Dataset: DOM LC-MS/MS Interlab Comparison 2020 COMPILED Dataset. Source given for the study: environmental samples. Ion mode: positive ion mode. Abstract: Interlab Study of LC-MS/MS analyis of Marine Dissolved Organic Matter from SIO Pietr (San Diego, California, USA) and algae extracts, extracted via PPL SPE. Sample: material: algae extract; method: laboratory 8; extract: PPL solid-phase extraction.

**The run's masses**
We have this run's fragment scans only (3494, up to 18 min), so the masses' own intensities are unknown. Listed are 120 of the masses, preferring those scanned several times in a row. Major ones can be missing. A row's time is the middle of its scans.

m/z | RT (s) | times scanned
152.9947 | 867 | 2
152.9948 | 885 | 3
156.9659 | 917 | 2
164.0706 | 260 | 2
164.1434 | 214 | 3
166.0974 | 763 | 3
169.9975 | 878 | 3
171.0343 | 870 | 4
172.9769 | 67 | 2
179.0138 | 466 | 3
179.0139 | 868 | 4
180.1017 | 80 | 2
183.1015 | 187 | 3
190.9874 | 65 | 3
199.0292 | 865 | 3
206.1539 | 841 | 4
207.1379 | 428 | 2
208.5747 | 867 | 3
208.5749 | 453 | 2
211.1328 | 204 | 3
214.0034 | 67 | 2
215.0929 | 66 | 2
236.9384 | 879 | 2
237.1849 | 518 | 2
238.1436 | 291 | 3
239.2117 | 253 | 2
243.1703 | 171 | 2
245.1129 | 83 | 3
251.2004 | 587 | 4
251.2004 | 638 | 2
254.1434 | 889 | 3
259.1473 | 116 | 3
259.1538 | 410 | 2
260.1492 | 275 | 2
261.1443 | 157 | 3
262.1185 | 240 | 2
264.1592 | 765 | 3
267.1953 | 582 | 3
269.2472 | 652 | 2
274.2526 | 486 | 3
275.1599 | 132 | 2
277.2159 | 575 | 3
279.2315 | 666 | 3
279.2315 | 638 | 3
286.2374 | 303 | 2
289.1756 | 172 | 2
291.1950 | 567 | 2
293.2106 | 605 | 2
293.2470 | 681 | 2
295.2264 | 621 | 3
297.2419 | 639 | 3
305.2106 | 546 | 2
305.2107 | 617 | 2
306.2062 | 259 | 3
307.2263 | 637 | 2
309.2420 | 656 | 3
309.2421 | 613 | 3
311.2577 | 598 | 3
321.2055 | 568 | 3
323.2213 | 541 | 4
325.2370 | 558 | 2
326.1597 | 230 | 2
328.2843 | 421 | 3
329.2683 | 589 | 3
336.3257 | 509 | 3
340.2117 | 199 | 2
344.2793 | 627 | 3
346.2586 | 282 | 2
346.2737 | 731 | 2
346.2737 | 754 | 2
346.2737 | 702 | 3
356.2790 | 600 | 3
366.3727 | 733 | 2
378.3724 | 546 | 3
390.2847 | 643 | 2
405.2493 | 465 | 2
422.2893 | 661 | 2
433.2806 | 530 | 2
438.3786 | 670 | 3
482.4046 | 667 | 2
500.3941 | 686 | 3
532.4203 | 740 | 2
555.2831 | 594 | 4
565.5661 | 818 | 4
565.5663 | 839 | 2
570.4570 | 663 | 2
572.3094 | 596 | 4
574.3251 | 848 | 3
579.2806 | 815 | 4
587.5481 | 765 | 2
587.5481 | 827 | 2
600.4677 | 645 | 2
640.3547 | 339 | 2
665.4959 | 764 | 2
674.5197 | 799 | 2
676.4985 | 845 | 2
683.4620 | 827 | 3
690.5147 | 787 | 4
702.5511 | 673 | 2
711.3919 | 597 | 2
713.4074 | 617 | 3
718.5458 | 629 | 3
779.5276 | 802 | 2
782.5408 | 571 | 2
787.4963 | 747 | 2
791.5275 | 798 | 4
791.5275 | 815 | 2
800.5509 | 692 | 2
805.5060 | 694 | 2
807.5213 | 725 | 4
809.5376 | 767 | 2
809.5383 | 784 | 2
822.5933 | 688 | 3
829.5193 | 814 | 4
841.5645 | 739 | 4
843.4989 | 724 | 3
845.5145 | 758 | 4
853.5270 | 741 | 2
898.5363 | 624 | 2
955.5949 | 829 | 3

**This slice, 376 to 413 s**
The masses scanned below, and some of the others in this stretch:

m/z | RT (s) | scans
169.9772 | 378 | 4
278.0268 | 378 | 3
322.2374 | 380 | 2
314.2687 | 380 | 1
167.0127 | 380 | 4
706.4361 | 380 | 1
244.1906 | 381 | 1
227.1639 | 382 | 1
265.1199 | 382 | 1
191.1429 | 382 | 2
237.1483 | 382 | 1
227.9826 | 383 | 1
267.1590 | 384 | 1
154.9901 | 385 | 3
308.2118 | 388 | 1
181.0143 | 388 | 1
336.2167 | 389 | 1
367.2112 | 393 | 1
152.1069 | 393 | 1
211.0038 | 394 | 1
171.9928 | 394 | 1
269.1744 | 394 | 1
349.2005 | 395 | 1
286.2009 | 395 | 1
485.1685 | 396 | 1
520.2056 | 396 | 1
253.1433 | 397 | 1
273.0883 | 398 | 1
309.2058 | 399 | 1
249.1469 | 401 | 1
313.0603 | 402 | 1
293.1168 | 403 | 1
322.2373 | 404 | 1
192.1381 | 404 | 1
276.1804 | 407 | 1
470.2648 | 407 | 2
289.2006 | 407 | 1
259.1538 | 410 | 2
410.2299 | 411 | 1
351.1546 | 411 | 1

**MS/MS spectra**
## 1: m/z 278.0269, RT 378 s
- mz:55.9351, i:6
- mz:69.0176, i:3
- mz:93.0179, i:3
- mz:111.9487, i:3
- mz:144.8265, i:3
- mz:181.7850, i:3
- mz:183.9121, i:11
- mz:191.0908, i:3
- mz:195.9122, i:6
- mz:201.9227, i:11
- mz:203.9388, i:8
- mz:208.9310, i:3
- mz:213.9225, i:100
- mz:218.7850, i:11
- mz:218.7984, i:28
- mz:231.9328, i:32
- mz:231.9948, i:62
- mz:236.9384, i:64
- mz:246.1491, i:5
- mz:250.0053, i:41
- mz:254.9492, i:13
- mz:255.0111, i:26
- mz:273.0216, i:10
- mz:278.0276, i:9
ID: Likely inorganic or metal-containing ion.

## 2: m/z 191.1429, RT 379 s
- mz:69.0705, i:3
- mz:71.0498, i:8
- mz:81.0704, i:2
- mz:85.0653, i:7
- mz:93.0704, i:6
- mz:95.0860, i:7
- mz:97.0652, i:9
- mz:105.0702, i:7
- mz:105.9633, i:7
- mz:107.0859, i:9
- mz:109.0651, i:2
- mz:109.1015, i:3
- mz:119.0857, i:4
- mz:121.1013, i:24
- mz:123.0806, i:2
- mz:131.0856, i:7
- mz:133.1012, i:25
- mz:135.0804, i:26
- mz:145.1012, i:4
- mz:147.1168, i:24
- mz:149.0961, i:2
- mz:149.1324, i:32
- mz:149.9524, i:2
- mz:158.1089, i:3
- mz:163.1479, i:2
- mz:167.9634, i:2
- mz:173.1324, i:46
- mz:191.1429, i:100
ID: The ion is C13H19O+.
Peak assignments: 69.0705 = C5H9+ (C8H10O lost); 71.0498 = C4H7O+ (C9H12 lost); 81.0704 = C6H9+ (C7H10O lost); 85.0653 = C5H9O+ (C8H10 lost); 93.0704 = C7H9+ (C6H10O lost); 95.0860 = C7H11+ (C6H8O lost); 97.0652 = C6H9O+ (C7H10 lost); 105.0702 = C8H9+ (C5H10O lost); 107.0859 = C8H11+ (C5H8O lost); 109.0651 = C7H9O+ (C6H10 lost); 109.1015 = C8H13+ (C5H6O lost); 119.0857 = C9H11+ (C4H8O lost); 121.1013 = C9H13+ (C4H6O lost); 123.0806 = C8H11O+ (C5H8 lost); 131.0856 = C10H11+ (C3H8O lost); 133.1012 = C10H13+ (C3H6O lost); 135.0804 = C9H11O+ (C4H8 lost); 145.1012 = C11H13+ (C2H6O lost); 147.1168 = C11H15+ (C2H4O lost); 149.0961 = C10H13O+ (C3H6 lost); 149.1324 = C11H17+ (C2H2O lost); 163.1479 = C12H19+ (CO lost); 173.1324 = C13H17+ (H2O lost); 191.1429 = C13H19O+ precursor

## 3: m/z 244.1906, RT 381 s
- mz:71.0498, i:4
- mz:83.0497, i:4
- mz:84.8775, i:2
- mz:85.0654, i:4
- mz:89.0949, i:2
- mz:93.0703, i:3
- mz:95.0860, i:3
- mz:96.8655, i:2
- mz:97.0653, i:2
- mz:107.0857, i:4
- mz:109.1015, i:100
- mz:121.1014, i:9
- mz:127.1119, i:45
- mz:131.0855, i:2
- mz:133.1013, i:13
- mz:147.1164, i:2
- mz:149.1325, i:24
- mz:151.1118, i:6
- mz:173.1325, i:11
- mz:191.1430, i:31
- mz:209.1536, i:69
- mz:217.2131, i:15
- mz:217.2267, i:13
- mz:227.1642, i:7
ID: C13H26NO3+; most likely C13H22O3 as [M+NH4]+. No structure assigned.
Peak assignments: 71.0498 = C4H7O+ (C9H19NO2 lost); 83.0497 = C5H7O+ (C8H19NO2 lost); 107.0857 = C8H11+; 109.1015 = C8H13+ (C5H13NO3 lost); 121.1014 = C9H13+; 127.1119 = C8H15O+ (C5H11NO2 lost); 133.1013 = C10H13+; 149.1325 = C11H17+; 151.1118 = C10H15O+; 173.1325 = C13H17+; 191.1430 = C13H19O+ (2 H2O + NH3 lost); 209.1536 = C13H21O2+ (H2O + NH3 lost); 227.1642 = C13H23O3+ (NH3 lost)

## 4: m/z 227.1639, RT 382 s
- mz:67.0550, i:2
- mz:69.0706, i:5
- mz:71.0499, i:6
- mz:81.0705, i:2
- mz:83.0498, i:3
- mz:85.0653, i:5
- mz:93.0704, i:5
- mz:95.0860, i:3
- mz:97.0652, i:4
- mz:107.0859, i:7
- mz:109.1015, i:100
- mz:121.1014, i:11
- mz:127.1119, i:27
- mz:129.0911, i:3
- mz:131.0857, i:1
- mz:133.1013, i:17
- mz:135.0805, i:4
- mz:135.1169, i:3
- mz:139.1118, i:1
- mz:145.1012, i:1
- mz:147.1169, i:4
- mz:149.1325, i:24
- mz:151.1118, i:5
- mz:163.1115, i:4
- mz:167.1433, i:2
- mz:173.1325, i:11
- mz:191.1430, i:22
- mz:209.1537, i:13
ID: Appears at about the same time as scan 3, and the two masses fit one molecule, C13H22O3, as [M+NH4]+ there and [M+H]+ here. So this ion is probably C13H23O3+.
Peak assignments: 69.0706 = C5H9+ (C8H14O3 lost); 71.0499 = C4H7O+ (C9H16O2 lost); 85.0653 = C5H9O+ (C8H14O2 lost); 93.0704 = C7H9+ (C6H14O3 lost); 107.0859 = C8H11+ (C5H12O3 lost); 109.1015 = C8H13+ (C5H10O3 lost); 121.1014 = C9H13+ (C4H10O3 lost); 127.1119 = C8H15O+ (C5H8O2 lost); 133.1013 = C10H13+; 149.1325 = C11H17+ (C2H6O3 lost); 151.1118 = C10H15O+ (C3H8O2 lost); 173.1325 = C13H17+ (3 H2O lost); 191.1430 = C13H19O+ (2 H2O lost); 209.1537 = C13H21O2+ (H2O lost)

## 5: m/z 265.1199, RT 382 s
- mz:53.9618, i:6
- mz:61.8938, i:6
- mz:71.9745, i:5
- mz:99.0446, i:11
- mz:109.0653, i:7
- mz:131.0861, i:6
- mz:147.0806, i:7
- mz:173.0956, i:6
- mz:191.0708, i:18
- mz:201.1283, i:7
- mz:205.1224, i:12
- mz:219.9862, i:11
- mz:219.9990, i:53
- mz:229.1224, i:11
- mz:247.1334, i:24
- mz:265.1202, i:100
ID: Comes out with scan 3, and the two masses fit one molecule, C13H22O3, as [M+NH4]+ there and [M+K]+ here. The ion is then C13H22KO3+.

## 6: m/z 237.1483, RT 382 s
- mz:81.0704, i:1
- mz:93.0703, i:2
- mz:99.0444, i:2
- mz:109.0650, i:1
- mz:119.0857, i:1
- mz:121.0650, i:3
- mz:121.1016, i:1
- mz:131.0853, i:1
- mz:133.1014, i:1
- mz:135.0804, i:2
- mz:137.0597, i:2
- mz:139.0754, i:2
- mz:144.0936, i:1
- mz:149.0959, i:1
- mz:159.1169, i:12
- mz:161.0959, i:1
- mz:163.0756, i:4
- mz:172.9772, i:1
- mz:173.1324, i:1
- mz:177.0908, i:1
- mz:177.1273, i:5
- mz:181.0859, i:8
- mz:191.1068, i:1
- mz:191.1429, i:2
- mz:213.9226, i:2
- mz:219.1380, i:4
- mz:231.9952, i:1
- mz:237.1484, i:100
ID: The ion is C14H21O3+.
Peak assignments: 81.0704 = C6H9+ (C8H12O3 lost); 93.0703 = C7H9+ (C7H12O3 lost); 99.0444 = C5H7O2+ (C9H14O lost); 109.0650 = C7H9O+ (C7H12O2 lost); 119.0857 = C9H11+ (C5H10O3 lost); 121.0650 = C8H9O+ (C6H12O2 lost); 121.1016 = C9H13+ (C5H8O3 lost); 131.0853 = C10H11+ (C4H10O3 lost); 133.1014 = C10H13+ (C4H8O3 lost); 135.0804 = C9H11O+ (C5H10O2 lost); 137.0597 = C8H9O2+ (C6H12O lost); 139.0754 = C8H11O2+ (C6H10O lost); 149.0959 = C10H13O+ (C4H8O2 lost); 159.1169 = C12H15+ (C2H6O3 lost); 161.0959 = C11H13O+ (C3H8O2 lost); 163.0756 = C10H11O2+ (C4H10O lost); 173.1324 = C13H17+ (CH2O2 + H2O lost); 177.0908 = C11H13O2+ (C3H8O lost); 177.1273 = C12H17O+ (C2H4O2 lost); 181.0859 = C10H13O3+ (C4H8 lost); 191.1068 = C12H15O2+ (C2H6O lost); 191.1429 = C13H19O+ (CH2O2 lost); 219.1380 = C14H19O2+ (H2O lost); 237.1484 = C14H21O3+ precursor

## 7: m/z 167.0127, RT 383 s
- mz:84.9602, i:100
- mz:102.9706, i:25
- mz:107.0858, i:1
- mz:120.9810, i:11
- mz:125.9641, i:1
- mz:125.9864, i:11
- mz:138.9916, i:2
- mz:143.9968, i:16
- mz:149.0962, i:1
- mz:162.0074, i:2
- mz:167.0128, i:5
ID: Likely inorganic or metal-containing ion.

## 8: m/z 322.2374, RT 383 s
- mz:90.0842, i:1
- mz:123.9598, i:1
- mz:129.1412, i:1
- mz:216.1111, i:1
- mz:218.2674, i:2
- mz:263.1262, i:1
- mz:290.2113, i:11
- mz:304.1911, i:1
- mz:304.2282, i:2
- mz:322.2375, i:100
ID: The ion is C19H32NO3+.
Peak assignments: 290.2113 = C18H28NO2+ (CH4O lost); 304.2282 = C19H30NO2+ (H2O lost); 322.2375 = C19H32NO3+ precursor

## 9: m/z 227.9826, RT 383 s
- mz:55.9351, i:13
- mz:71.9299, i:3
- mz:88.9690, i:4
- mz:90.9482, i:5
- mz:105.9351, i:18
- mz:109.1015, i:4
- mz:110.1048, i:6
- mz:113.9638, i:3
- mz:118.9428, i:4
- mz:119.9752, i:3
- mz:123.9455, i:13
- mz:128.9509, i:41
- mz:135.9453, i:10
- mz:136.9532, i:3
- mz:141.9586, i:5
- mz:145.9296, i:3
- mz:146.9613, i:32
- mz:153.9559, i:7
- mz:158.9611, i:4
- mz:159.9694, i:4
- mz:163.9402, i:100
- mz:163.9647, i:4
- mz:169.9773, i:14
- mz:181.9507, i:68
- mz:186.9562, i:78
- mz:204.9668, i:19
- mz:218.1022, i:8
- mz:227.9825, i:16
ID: Likely inorganic or metal-containing ion.

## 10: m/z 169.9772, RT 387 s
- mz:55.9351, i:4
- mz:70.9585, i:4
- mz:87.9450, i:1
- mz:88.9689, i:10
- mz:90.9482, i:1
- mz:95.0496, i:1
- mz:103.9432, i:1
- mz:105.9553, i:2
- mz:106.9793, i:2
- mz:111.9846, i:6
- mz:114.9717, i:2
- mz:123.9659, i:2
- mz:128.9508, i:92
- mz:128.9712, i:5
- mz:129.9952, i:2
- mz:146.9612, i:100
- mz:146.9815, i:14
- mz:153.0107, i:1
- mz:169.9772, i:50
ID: Likely inorganic or metal-containing ion.

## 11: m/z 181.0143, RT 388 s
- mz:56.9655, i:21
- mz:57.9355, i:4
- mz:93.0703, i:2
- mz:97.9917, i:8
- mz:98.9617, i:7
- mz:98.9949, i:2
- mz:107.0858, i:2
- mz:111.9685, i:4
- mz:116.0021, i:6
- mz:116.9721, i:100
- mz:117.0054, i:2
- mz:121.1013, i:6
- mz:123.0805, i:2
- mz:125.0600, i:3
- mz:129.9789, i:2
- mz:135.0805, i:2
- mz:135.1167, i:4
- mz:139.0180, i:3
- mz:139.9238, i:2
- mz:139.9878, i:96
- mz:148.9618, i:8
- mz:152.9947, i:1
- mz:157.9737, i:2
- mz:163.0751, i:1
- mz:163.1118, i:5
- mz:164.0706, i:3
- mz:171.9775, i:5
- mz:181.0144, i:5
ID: Likely inorganic or metal-containing ion.

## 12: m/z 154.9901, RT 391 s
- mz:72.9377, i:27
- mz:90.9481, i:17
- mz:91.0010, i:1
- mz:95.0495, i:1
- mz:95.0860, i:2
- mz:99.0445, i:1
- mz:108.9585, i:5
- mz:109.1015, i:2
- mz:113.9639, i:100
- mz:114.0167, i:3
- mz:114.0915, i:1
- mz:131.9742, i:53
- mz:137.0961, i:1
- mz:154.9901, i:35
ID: Likely inorganic or metal-containing ion.

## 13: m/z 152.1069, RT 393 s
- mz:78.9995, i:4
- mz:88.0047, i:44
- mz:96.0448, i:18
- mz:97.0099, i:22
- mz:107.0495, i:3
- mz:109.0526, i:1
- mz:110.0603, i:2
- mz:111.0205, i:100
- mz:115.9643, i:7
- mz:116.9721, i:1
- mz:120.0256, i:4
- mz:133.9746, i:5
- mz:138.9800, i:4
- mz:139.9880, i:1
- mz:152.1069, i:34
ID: C9H14NO+; most likely C9H13NO as [M+H]+. No structure assigned. Some main peaks are unassigned, so the spectrum may be mixed.

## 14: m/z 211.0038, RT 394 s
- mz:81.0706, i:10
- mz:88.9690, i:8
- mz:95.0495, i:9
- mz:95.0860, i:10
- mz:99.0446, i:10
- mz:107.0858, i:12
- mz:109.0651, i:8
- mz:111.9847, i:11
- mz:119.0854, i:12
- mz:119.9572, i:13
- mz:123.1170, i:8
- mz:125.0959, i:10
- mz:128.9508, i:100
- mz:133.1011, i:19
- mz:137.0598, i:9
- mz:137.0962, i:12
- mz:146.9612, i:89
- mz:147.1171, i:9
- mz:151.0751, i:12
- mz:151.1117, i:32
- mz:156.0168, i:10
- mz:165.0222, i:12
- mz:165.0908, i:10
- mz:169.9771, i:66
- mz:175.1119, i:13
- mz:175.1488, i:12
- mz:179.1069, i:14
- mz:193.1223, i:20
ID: Probably not a sample metabolite as such: iron adduct ion, FeC6H9N3O2+.

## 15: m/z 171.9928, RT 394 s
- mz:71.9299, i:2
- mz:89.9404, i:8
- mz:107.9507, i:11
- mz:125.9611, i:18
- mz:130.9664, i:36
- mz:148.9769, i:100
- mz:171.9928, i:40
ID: Likely inorganic or metal-containing ion.

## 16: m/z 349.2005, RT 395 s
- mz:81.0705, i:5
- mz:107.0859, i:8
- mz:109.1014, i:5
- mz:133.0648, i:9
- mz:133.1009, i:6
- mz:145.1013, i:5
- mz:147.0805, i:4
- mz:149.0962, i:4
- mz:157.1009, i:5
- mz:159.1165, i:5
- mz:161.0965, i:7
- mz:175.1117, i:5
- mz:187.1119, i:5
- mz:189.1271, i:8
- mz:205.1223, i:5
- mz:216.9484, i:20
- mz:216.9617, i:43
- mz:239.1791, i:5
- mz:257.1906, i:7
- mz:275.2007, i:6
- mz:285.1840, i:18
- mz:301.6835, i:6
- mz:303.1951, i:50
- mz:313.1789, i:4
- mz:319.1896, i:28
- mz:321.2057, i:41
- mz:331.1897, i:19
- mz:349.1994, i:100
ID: Precursor loses H2O to 331.1897, CO to 321.2057, CH2O2 to 303.1951, C2H2O3 to 275.2007. Small ions: 149.0962 C10H13O+, 145.1013 C11H13+, 109.1014 C8H13+, 107.0859 C8H11+, 81.0705 C6H9+.

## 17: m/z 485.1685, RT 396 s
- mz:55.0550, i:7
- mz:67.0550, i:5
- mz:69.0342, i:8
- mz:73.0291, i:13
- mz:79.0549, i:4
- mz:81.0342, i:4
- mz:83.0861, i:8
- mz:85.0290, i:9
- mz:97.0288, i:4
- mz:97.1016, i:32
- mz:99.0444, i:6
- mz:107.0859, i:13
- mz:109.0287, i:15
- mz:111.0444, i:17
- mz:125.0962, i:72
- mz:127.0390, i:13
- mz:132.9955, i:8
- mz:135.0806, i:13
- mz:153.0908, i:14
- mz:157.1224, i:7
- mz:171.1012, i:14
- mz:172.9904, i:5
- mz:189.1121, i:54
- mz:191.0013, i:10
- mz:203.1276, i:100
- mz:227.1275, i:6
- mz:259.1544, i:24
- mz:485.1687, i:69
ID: Small ions: 157.1224 C9H17O2+, 135.0806 C9H11O+, 127.0390 C6H7O3+, 125.0962 C8H13O+, 111.0444 C6H7O2+, 109.0287 C6H5O2+, 107.0859 C8H11+, 99.0444 C5H7O2+, 97.1016 C7H13+, 85.0290 C4H5O2+, 83.0861 C6H11+. Formula candidates: C19H33O12S+ 0.14.

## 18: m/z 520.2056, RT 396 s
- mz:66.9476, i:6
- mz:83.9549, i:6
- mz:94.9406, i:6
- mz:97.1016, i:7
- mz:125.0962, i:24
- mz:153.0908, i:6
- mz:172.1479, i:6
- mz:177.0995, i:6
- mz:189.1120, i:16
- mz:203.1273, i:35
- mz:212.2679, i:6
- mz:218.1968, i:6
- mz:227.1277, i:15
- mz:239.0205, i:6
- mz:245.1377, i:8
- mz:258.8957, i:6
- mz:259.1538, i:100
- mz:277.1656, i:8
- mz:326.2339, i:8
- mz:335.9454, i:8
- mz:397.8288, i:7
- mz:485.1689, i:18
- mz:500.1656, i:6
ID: C19H38NO13S+; most likely C19H34O13S as [M+NH4]+. No structure assigned.
Peak assignments: 97.1016 = C7H13+; 125.0962 = C8H13O+; 153.0908 = C9H13O2+; 189.1120 = C9H17O4+; 203.1273 = C10H19O4+; 227.1277 = C12H19O4+; 259.1538 = C13H23O5+; 277.1656 = C13H25O6+; 326.2339 = C18H32NO4+; 485.1689 = C19H33O12S+ (H2O + NH3 lost)
Possible structures for C19H34O13S [M+NH4]+ (probability): 0.15 COC(=O)CCCCCCCC(=O)OCC(O)COC1OC(CS(=O)(=O)O)C(O)C(O)C1O (in silico); 0.03 COC(=O)CCCCCCCC(=O)OCC(CO)OC1OC(CS(=O)(=O)O)C(O)C(O)C1O (in silico); 0.82 something else

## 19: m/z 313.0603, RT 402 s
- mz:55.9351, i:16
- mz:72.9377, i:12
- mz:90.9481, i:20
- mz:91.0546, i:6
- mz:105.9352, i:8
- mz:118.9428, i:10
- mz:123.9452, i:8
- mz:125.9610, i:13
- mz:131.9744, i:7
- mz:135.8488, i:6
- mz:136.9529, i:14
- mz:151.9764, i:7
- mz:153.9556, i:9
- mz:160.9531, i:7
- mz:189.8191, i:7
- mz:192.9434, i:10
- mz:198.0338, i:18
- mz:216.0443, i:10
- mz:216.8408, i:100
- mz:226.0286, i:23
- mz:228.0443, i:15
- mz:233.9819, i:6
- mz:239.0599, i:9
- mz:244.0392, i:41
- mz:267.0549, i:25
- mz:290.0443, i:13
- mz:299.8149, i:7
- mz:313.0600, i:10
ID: Probably not a sample metabolite as such: iron adduct ion, FeC12H19NO5+.

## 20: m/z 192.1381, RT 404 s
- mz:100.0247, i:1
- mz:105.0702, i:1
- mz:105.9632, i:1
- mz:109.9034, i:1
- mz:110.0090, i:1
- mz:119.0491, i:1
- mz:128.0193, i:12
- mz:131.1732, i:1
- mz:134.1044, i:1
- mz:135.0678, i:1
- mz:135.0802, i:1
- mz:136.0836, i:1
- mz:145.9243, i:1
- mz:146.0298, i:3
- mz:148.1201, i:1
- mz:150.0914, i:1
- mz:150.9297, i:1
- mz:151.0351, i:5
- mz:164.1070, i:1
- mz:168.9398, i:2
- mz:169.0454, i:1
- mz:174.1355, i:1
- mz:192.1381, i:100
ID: Ion formula probably C12H18NO+. A better scan would help confirm this.

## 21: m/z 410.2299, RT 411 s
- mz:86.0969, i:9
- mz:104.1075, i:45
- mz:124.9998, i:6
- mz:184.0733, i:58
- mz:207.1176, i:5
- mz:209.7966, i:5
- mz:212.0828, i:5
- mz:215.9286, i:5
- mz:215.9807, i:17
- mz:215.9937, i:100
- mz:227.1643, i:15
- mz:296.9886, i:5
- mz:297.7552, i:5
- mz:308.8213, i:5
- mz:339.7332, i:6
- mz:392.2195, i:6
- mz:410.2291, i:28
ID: LPC 10:1, C18H36NO7P, [M+H]+; lysophosphatidylcholine by its class-specific fragments. The chain is known only by its carbons and double bonds.
Peak assignments: 86.0969 = C5H12N+; 104.1075 = C5H14NO+; 124.9998 = C2H6O4P+; 184.0733 = C5H15NO4P+; 207.1176 = C16H15+; 227.1643 = C13H23O3+ (C5H14NO4P lost); 392.2195 = C18H35NO6P+ (H2O lost); 410.2291 = C18H37NO7P+ precursor

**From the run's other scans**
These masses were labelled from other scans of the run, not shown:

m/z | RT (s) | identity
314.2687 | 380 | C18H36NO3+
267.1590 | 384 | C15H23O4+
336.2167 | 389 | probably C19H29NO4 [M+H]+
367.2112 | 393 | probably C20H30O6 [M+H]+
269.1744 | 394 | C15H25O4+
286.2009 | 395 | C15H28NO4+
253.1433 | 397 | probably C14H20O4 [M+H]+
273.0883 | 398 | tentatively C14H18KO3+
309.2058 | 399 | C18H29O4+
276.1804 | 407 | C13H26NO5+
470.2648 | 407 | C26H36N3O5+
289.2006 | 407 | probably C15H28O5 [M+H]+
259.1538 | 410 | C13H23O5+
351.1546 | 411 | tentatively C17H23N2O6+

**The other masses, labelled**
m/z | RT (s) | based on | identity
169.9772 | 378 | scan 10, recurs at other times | probably an inorganic or metal-containing ion (perhaps background, or a peak's tail)
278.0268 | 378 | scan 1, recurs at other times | probably an inorganic or metal-containing ion (perhaps background, or a peak's tail)
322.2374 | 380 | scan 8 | C19H32NO3+
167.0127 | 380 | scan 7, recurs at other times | probably an inorganic or metal-containing ion (perhaps background, or a peak's tail)
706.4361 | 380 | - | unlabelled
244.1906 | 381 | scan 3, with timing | probably [M+NH4]+ of the molecule that gives 227.1639 (C13H22O3)
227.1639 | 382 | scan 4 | probably C13H22O3 [M+H]+
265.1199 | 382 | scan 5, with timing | probably [M+K]+ of the molecule that gives 227.1639 (C13H22O3)
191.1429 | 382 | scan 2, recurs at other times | C13H19O+ (perhaps background, or a peak's tail)
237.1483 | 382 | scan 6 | C14H21O3+
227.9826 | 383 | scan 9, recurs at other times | probably an inorganic or metal-containing ion (perhaps background, or a peak's tail)
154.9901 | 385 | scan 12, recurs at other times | probably an inorganic or metal-containing ion (perhaps background, or a peak's tail)
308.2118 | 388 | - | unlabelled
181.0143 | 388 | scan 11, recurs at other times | probably an inorganic or metal-containing ion (perhaps background, or a peak's tail)
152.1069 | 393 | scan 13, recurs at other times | probably C9H13NO [M+H]+ (the spectrum may be mixed) (perhaps background, or a peak's tail)
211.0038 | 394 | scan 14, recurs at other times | probably an iron adduct ion (perhaps background, or a peak's tail)
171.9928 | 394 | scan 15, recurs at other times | probably an inorganic or metal-containing ion (perhaps background, or a peak's tail)
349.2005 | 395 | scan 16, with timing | probably [M+H-H2O]+ of the molecule that gives 367.2112 (C20H30O6)
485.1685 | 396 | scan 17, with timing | probably [M+H-H2O]+ of the molecule that gives 520.2056 (C19H34O13S)
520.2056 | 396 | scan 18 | probably C19H34O13S [M+NH4]+
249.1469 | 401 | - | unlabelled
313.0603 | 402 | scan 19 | probably an iron adduct ion
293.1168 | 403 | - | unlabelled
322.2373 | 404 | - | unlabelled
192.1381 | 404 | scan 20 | tentatively C12H18NO+
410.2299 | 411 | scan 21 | LPC 10:1, C18H36NO7P [M+H]+

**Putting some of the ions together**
- At 382 s, 3 masses probably come from one molecule, C13H22O3: 227.1639 [M+H]+, 244.1906 [M+NH4]+ and 265.1199 [M+K]+.
- At 393 s, 2 masses probably come from one molecule, C20H30O6: 367.2112 [M+H]+ and 349.2005 [M+H-H2O]+.
- At 396 s, 2 masses probably come from one molecule, C19H34O13S: 520.2056 [M+NH4]+ and 485.1685 [M+H-H2O]+.